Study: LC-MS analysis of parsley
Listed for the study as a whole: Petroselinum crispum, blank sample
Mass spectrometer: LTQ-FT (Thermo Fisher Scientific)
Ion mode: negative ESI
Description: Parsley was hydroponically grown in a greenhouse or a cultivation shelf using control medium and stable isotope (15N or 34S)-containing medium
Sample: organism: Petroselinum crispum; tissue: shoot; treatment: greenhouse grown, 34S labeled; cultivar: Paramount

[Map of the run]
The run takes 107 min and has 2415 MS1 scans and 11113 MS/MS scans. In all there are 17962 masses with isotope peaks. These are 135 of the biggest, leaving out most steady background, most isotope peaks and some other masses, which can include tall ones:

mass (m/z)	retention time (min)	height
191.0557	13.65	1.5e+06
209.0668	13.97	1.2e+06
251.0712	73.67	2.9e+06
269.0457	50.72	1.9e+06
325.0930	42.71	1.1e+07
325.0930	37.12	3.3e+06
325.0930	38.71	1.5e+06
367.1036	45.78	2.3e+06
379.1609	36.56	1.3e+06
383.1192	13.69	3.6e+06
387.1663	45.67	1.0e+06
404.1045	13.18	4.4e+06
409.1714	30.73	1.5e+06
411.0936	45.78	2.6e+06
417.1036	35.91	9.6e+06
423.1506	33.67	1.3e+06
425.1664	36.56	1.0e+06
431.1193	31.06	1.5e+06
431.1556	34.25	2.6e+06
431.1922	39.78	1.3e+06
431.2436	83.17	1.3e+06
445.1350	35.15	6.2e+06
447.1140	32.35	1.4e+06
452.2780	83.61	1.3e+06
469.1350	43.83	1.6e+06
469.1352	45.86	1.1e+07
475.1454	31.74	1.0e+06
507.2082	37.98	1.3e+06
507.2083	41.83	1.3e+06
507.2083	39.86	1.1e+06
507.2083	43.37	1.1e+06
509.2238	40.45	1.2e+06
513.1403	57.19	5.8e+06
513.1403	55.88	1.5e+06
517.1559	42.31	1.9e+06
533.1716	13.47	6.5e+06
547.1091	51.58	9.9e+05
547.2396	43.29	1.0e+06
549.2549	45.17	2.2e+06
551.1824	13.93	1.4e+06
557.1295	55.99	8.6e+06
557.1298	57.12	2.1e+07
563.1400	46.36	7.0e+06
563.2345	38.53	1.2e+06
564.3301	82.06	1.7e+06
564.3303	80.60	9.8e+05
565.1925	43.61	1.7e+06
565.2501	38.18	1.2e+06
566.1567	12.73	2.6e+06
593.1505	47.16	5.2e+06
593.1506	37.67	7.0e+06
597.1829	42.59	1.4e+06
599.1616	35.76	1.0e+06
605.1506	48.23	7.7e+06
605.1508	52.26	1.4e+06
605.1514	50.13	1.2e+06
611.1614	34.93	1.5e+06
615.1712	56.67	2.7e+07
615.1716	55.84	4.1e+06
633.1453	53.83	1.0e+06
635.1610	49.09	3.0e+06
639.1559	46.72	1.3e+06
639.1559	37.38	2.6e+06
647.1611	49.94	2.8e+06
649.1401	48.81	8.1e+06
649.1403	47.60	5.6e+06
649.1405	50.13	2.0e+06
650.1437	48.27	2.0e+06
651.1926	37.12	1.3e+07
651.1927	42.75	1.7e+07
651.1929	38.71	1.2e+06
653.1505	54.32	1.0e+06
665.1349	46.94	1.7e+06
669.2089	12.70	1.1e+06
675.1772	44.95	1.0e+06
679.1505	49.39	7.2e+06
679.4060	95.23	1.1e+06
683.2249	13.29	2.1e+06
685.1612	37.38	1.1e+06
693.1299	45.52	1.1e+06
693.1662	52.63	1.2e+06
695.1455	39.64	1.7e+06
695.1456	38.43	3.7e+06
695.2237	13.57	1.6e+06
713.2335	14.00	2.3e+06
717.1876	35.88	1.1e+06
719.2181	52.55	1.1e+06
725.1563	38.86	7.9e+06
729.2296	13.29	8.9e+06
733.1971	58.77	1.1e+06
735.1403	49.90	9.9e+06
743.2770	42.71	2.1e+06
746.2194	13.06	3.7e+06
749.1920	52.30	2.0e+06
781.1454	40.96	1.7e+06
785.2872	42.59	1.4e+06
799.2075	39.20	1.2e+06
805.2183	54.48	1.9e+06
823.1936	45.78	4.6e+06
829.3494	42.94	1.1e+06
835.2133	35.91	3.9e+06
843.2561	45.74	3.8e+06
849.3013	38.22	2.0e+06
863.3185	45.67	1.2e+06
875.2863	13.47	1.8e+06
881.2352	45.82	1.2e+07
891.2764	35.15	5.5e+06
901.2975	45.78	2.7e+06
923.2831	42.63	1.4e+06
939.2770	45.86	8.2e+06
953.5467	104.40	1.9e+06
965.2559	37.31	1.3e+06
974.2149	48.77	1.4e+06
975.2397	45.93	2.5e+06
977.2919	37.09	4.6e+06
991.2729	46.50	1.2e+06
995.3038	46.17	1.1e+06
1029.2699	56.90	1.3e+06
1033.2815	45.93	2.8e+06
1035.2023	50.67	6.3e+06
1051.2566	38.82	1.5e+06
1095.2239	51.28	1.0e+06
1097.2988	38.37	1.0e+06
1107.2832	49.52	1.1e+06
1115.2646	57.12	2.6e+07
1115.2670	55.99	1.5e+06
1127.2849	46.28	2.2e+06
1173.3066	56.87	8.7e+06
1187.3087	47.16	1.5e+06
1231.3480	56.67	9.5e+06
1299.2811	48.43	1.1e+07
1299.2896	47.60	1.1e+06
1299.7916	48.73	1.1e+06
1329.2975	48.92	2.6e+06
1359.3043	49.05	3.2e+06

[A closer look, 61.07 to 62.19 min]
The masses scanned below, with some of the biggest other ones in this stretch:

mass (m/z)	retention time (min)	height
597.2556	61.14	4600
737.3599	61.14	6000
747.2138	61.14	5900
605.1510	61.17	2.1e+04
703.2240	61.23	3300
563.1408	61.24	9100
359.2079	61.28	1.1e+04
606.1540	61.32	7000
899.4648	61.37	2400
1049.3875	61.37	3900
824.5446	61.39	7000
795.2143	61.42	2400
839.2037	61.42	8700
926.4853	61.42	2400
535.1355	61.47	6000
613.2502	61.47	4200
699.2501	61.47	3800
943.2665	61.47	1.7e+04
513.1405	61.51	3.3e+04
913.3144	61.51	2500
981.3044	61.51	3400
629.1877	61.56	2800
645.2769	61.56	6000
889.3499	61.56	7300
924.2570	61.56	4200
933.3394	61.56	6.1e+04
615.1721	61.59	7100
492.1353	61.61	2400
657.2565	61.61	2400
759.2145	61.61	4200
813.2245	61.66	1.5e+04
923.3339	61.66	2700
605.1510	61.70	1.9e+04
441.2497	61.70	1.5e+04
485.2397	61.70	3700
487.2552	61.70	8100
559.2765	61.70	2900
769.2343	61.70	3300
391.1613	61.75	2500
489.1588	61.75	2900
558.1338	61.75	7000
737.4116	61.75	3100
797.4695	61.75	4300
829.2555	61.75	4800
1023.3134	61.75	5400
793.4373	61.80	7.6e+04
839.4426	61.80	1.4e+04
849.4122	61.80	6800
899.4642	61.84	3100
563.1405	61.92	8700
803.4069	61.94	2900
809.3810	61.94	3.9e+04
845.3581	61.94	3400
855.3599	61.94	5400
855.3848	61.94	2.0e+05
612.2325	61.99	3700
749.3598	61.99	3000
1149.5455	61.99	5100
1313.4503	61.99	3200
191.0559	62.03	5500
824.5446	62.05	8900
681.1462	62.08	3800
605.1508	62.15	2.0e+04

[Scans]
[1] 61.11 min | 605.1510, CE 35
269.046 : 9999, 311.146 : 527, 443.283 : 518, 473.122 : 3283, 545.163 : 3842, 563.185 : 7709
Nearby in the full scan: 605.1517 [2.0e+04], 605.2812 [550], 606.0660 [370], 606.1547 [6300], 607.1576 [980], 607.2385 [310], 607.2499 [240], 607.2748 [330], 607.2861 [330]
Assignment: Ion formula probably C28H29O15-.

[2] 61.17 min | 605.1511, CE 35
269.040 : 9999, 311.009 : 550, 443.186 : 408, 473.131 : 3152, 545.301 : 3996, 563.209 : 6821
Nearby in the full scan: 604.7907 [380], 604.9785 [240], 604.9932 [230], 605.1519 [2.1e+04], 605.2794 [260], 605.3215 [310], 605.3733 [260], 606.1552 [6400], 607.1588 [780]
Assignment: C28H29O15-; most likely C28H30O15 as [M-H]-. No structure assigned. This scan alone may not settle the call.
Peak formulas, by exact mass:
- 473.131 C20H25O13-
Ranked candidates for C28H30O15 [M-H]-:
- 6''-Acetylapiin, CC(=O)OCC1OC(Oc2cc(O)c3c(=O)cc(-c4ccc(O)cc4)oc3c2)C(OC2OCC(O)(CO)C2O)C(O)C1O: 13%
- CC(=O)OC1C(Oc2cc(O)c3c(=O)cc(-c4ccc(O)cc4)oc3c2)OC(COC2OCC(O)(CO)C2O)C(O)C1O: 4%
- none of these: 83%

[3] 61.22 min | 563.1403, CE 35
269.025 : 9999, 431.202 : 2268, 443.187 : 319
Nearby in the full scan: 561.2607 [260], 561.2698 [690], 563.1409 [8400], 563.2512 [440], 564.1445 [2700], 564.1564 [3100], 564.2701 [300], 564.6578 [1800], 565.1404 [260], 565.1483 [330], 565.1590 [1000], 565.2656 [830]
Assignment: Tentatively Apiin, O=c1cc(-c2ccc(O)cc2)oc2cc(OC3OC(CO)C(O)C(O)C3OC3OCC(O)(CO)C3O)cc(O)c12 or a related isomer (C26H28O14, [M-H]-).
Ranked candidates for C26H28O14 [M-H]-:
- Apiin, O=c1cc(-c2ccc(O)cc2)oc2cc(OC3OC(CO)C(O)C(O)C3OC3OCC(O)(CO)C3O)cc(O)c12: 10%
- none of these: 90%

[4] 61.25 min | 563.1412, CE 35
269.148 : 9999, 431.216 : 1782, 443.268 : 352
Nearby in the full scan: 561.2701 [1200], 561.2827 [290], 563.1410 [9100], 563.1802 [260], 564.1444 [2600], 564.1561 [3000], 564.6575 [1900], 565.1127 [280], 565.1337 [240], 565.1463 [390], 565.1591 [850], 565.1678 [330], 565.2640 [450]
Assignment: Ion formula probably C26H27O14-. This scan alone may not settle the call. Much of the strong signal is not assigned to this ion.

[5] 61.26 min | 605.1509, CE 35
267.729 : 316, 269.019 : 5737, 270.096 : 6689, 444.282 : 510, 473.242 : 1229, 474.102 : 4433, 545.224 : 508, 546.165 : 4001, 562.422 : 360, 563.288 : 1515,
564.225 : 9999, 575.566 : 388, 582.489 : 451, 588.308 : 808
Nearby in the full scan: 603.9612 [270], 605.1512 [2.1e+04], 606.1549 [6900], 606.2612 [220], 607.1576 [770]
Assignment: Ion formula probably C28H29O15-. Much of the strong signal is not assigned to this ion.

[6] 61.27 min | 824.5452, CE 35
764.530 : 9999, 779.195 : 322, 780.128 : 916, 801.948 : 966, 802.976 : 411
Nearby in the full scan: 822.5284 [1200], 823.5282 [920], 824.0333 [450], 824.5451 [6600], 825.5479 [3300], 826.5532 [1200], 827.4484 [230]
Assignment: Ion formula probably C45H79NO10P-.

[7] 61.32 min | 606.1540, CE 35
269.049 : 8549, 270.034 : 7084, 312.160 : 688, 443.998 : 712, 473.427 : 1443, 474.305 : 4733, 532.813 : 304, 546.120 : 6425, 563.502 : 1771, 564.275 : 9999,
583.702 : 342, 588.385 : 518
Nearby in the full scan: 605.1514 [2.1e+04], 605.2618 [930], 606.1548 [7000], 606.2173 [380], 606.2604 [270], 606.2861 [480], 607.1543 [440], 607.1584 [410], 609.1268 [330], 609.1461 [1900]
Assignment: Ion formula probably C28H29O15-. What was isolated is the M+1 isotope of that ion.

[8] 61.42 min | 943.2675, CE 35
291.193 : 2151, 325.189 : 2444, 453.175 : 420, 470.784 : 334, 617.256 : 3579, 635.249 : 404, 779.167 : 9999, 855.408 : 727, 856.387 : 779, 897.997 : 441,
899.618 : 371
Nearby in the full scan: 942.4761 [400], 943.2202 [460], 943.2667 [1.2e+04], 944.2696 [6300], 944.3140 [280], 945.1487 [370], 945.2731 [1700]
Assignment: Ion formula probably C48H47O20-. This scan alone may not settle the call.

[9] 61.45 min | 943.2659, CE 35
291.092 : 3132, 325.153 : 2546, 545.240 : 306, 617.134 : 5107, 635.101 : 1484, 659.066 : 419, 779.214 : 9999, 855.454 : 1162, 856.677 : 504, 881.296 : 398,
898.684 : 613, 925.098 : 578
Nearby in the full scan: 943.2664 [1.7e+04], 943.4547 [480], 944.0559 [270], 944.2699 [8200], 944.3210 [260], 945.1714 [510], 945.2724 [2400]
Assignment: Ion formula probably C48H47O20-.
Peak formulas, by exact mass:
- 617.134 C25H29O18-
- 659.066 C32H19O16-
- 779.214 C46H35O12-

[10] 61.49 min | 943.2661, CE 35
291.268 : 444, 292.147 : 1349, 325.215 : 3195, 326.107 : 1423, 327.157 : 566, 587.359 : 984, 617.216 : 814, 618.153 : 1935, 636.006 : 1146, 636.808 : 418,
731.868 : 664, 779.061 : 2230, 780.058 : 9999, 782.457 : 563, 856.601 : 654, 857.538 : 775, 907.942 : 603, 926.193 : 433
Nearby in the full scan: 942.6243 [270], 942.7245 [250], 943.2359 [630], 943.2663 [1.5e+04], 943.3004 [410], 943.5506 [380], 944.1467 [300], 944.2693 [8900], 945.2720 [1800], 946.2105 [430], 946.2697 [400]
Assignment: Ion formula probably C48H47O20-. This scan alone may not settle the call. Much of the strong signal is not assigned to this ion.

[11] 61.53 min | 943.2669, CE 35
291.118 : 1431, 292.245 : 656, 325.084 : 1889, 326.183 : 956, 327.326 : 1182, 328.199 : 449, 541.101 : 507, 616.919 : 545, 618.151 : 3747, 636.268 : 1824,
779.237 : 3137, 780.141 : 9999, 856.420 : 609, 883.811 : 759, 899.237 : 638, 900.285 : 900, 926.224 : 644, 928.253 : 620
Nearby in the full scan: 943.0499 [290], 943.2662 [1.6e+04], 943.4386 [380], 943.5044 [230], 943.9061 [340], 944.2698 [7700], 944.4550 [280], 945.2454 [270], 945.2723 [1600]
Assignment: Ion formula probably C48H47O20-. This scan alone may not settle the call.

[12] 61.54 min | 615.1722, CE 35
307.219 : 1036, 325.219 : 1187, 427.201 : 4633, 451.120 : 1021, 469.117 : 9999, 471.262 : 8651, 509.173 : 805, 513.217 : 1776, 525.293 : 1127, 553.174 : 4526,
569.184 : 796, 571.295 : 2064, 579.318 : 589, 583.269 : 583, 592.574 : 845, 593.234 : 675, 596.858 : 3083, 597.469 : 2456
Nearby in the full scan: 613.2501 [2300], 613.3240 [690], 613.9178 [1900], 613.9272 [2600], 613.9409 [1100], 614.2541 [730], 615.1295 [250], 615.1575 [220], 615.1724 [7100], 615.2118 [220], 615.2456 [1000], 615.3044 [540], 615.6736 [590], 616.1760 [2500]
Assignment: Ion formula probably C30H31O14-. Much of the strong signal is not assigned to this ion.

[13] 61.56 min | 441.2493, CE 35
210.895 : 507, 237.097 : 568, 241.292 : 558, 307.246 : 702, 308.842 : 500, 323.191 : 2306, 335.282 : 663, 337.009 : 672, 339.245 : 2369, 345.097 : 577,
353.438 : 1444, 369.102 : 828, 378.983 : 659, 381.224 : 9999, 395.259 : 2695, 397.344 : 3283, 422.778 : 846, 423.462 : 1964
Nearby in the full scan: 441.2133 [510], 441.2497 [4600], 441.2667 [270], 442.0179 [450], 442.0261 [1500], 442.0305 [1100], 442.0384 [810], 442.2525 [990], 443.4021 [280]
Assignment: Ion formula probably C23H37O8-. Much of the strong signal is not assigned to this ion.

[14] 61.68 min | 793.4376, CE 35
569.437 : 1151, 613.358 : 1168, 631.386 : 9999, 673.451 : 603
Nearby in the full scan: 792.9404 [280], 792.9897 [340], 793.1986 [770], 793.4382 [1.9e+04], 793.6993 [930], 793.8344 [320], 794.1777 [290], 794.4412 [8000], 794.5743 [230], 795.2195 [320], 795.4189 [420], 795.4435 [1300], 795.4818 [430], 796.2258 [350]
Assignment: Ion formula probably C42H65O14-.
Peak formulas, by exact mass:
- 569.437 C40H57O2-
- 613.358 C32H53O11-
- 631.386 C36H55O9-

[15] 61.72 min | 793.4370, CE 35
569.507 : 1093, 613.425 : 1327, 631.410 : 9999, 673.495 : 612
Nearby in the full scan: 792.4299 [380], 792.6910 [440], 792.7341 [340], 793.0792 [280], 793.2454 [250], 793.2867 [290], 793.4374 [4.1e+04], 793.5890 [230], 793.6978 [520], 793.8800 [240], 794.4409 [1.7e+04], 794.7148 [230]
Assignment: Composition C42H65O14-; not identified further. This scan alone may not settle the call.

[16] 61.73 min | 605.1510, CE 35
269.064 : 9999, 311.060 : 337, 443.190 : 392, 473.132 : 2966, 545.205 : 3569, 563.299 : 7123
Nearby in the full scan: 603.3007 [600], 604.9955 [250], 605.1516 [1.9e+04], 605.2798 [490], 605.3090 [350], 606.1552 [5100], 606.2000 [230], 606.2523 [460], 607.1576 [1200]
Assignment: Ion formula probably C28H29O15-. This scan alone may not settle the call.

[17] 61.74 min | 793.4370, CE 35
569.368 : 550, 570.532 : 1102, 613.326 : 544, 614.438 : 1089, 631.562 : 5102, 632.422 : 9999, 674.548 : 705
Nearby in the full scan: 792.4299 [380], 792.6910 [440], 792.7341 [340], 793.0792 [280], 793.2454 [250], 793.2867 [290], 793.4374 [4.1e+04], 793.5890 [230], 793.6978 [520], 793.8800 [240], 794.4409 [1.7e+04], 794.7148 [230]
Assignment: Composition C42H65O14-; not identified further. This scan alone may not settle the call. Much of the strong signal is not assigned to this ion.

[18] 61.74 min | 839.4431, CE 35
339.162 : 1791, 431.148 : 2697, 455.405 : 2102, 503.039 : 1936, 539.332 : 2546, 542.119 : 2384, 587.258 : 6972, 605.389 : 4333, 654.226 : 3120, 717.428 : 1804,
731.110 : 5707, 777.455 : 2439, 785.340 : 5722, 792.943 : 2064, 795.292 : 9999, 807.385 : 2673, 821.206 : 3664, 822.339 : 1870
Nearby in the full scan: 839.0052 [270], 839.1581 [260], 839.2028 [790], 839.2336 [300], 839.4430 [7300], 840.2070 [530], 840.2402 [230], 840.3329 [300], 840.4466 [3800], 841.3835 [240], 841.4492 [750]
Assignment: Ion formula probably C43H67O16-. This scan alone may not settle the call. Much of the strong signal is not assigned to this ion.

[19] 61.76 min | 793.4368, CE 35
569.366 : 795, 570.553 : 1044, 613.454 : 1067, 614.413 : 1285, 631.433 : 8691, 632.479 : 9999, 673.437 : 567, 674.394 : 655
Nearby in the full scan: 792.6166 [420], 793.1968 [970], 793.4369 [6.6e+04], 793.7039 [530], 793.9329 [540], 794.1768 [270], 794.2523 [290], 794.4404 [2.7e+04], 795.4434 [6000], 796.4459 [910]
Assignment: Composition C42H65O14-; not identified further. This scan alone may not settle the call. Much of the strong signal is not assigned to this ion.

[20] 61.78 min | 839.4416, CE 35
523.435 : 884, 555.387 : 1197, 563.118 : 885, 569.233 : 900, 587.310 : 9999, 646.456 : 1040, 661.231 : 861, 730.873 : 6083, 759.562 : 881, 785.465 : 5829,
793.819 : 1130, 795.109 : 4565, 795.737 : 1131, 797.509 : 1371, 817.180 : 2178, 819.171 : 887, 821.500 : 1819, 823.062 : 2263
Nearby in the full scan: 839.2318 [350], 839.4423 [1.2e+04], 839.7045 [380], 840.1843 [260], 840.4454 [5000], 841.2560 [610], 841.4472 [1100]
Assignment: Ion formula probably C43H67O16-. Much of the strong signal is not assigned to this ion.

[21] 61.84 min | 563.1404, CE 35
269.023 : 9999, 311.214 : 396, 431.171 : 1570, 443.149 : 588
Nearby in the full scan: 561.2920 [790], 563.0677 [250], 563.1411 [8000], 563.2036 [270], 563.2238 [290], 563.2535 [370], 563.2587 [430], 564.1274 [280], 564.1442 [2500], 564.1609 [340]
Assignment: Ion formula probably C26H27O14-. This ion alone may not settle the call.

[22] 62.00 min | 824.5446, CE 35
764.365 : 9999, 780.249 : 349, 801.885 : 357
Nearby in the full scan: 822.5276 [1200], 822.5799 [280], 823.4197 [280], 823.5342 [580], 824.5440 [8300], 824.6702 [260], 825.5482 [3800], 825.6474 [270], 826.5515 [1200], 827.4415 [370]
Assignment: Ion formula probably C45H79NO10P-. This scan alone may not settle the call. Much of the strong signal is not assigned to this ion.

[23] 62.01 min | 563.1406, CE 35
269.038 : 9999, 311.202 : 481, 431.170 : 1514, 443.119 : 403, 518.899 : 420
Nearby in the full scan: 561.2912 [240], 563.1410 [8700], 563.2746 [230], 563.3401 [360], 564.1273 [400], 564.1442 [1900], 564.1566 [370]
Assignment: Ion formula probably C26H27O14-. This scan alone may not settle the call.

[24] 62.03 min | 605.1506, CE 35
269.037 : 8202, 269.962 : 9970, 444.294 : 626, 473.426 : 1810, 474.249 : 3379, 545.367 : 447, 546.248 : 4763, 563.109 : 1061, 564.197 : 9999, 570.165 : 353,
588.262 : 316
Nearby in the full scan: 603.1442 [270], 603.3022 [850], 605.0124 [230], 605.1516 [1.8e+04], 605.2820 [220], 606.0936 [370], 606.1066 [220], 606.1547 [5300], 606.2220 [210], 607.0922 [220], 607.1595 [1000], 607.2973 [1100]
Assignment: Ion formula probably C28H29O15-. This scan alone may not settle the call. Much of the strong signal is not assigned to this ion.

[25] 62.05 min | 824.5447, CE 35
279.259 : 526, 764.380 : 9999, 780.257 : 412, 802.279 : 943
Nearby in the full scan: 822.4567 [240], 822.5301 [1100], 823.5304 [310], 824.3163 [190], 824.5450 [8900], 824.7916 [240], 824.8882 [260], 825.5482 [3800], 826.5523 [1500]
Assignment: Ion formula probably C45H79NO10P-. Much of the strong signal is not assigned to this ion.

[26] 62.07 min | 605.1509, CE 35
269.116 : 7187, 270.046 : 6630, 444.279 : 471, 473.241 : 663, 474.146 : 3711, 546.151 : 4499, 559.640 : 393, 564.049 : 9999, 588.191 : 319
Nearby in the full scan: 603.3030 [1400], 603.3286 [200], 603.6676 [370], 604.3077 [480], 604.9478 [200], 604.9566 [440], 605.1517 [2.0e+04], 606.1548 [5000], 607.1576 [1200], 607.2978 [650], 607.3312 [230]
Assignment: Ion formula probably C28H29O15-. This scan alone may not settle the call. Much of the strong signal is not assigned to this ion.

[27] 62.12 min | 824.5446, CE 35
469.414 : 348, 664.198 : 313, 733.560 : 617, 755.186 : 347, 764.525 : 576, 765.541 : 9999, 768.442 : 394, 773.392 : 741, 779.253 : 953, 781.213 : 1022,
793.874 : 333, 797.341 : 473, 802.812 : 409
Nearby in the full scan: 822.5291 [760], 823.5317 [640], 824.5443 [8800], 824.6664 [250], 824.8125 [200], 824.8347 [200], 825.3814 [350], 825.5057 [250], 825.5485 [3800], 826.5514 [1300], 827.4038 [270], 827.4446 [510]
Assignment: A weak lead: PE 38:5, C43H76NO8P, [M+CH3COO]-.
Peak formulas, by exact mass:
- 764.525 C43H75NO8P- (loss of C2H4O2)
- 765.541 C44H78O8P- (loss of CHNO2)

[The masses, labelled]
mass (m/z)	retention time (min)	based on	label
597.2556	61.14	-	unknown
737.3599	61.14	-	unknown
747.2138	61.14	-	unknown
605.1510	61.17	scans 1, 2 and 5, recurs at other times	probably C28H30O15 [M-H]- (perhaps background, or a peak's tail)
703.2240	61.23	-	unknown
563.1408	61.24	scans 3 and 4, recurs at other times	tentatively Apiin or an isomer, C26H28O14 [M-H]- (perhaps background, or a peak's tail)
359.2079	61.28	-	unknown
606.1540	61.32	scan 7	perhaps an isotope peak of C28H29O15-
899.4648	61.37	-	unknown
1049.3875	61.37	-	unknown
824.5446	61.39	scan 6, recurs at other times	tentatively C45H79NO10P- (perhaps background, or a peak's tail)
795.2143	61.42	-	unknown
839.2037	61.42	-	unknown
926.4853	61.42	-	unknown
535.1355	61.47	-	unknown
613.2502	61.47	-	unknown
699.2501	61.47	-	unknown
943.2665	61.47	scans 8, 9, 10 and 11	tentatively C48H47O20-
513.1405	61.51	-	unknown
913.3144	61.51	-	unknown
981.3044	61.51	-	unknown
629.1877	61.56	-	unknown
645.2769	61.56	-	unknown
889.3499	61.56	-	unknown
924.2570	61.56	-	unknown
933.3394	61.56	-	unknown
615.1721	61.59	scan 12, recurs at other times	tentatively C30H31O14- (the spectrum may be mixed) (perhaps background, or a peak's tail)
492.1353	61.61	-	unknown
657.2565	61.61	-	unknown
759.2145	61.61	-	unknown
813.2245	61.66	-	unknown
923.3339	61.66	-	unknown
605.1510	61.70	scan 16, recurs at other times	tentatively C28H29O15- (perhaps background, or a peak's tail)
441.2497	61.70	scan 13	tentatively C23H37O8- (the spectrum may be mixed)
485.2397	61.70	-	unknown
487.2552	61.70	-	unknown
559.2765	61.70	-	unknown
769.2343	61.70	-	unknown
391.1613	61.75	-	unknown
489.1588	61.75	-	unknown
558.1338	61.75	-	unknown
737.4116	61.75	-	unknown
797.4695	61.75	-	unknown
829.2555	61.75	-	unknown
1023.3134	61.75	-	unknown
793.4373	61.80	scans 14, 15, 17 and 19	tentatively C42H65O14-
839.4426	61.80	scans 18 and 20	tentatively C43H67O16- (the spectrum may be mixed)
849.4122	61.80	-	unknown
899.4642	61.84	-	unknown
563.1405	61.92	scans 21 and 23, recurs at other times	tentatively C26H27O14- (perhaps background, or a peak's tail)
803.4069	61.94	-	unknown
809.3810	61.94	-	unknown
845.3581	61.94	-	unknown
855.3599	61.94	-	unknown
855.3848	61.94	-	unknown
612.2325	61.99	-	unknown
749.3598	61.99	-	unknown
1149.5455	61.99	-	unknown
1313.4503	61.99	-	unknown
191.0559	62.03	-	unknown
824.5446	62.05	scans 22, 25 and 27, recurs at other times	tentatively PE 38:5, C43H76NO8P [M+CH3COO]- (perhaps background, or a peak's tail)
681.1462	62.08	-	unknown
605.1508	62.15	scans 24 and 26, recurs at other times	tentatively C28H29O15- (the spectrum may be mixed) (perhaps background, or a peak's tail)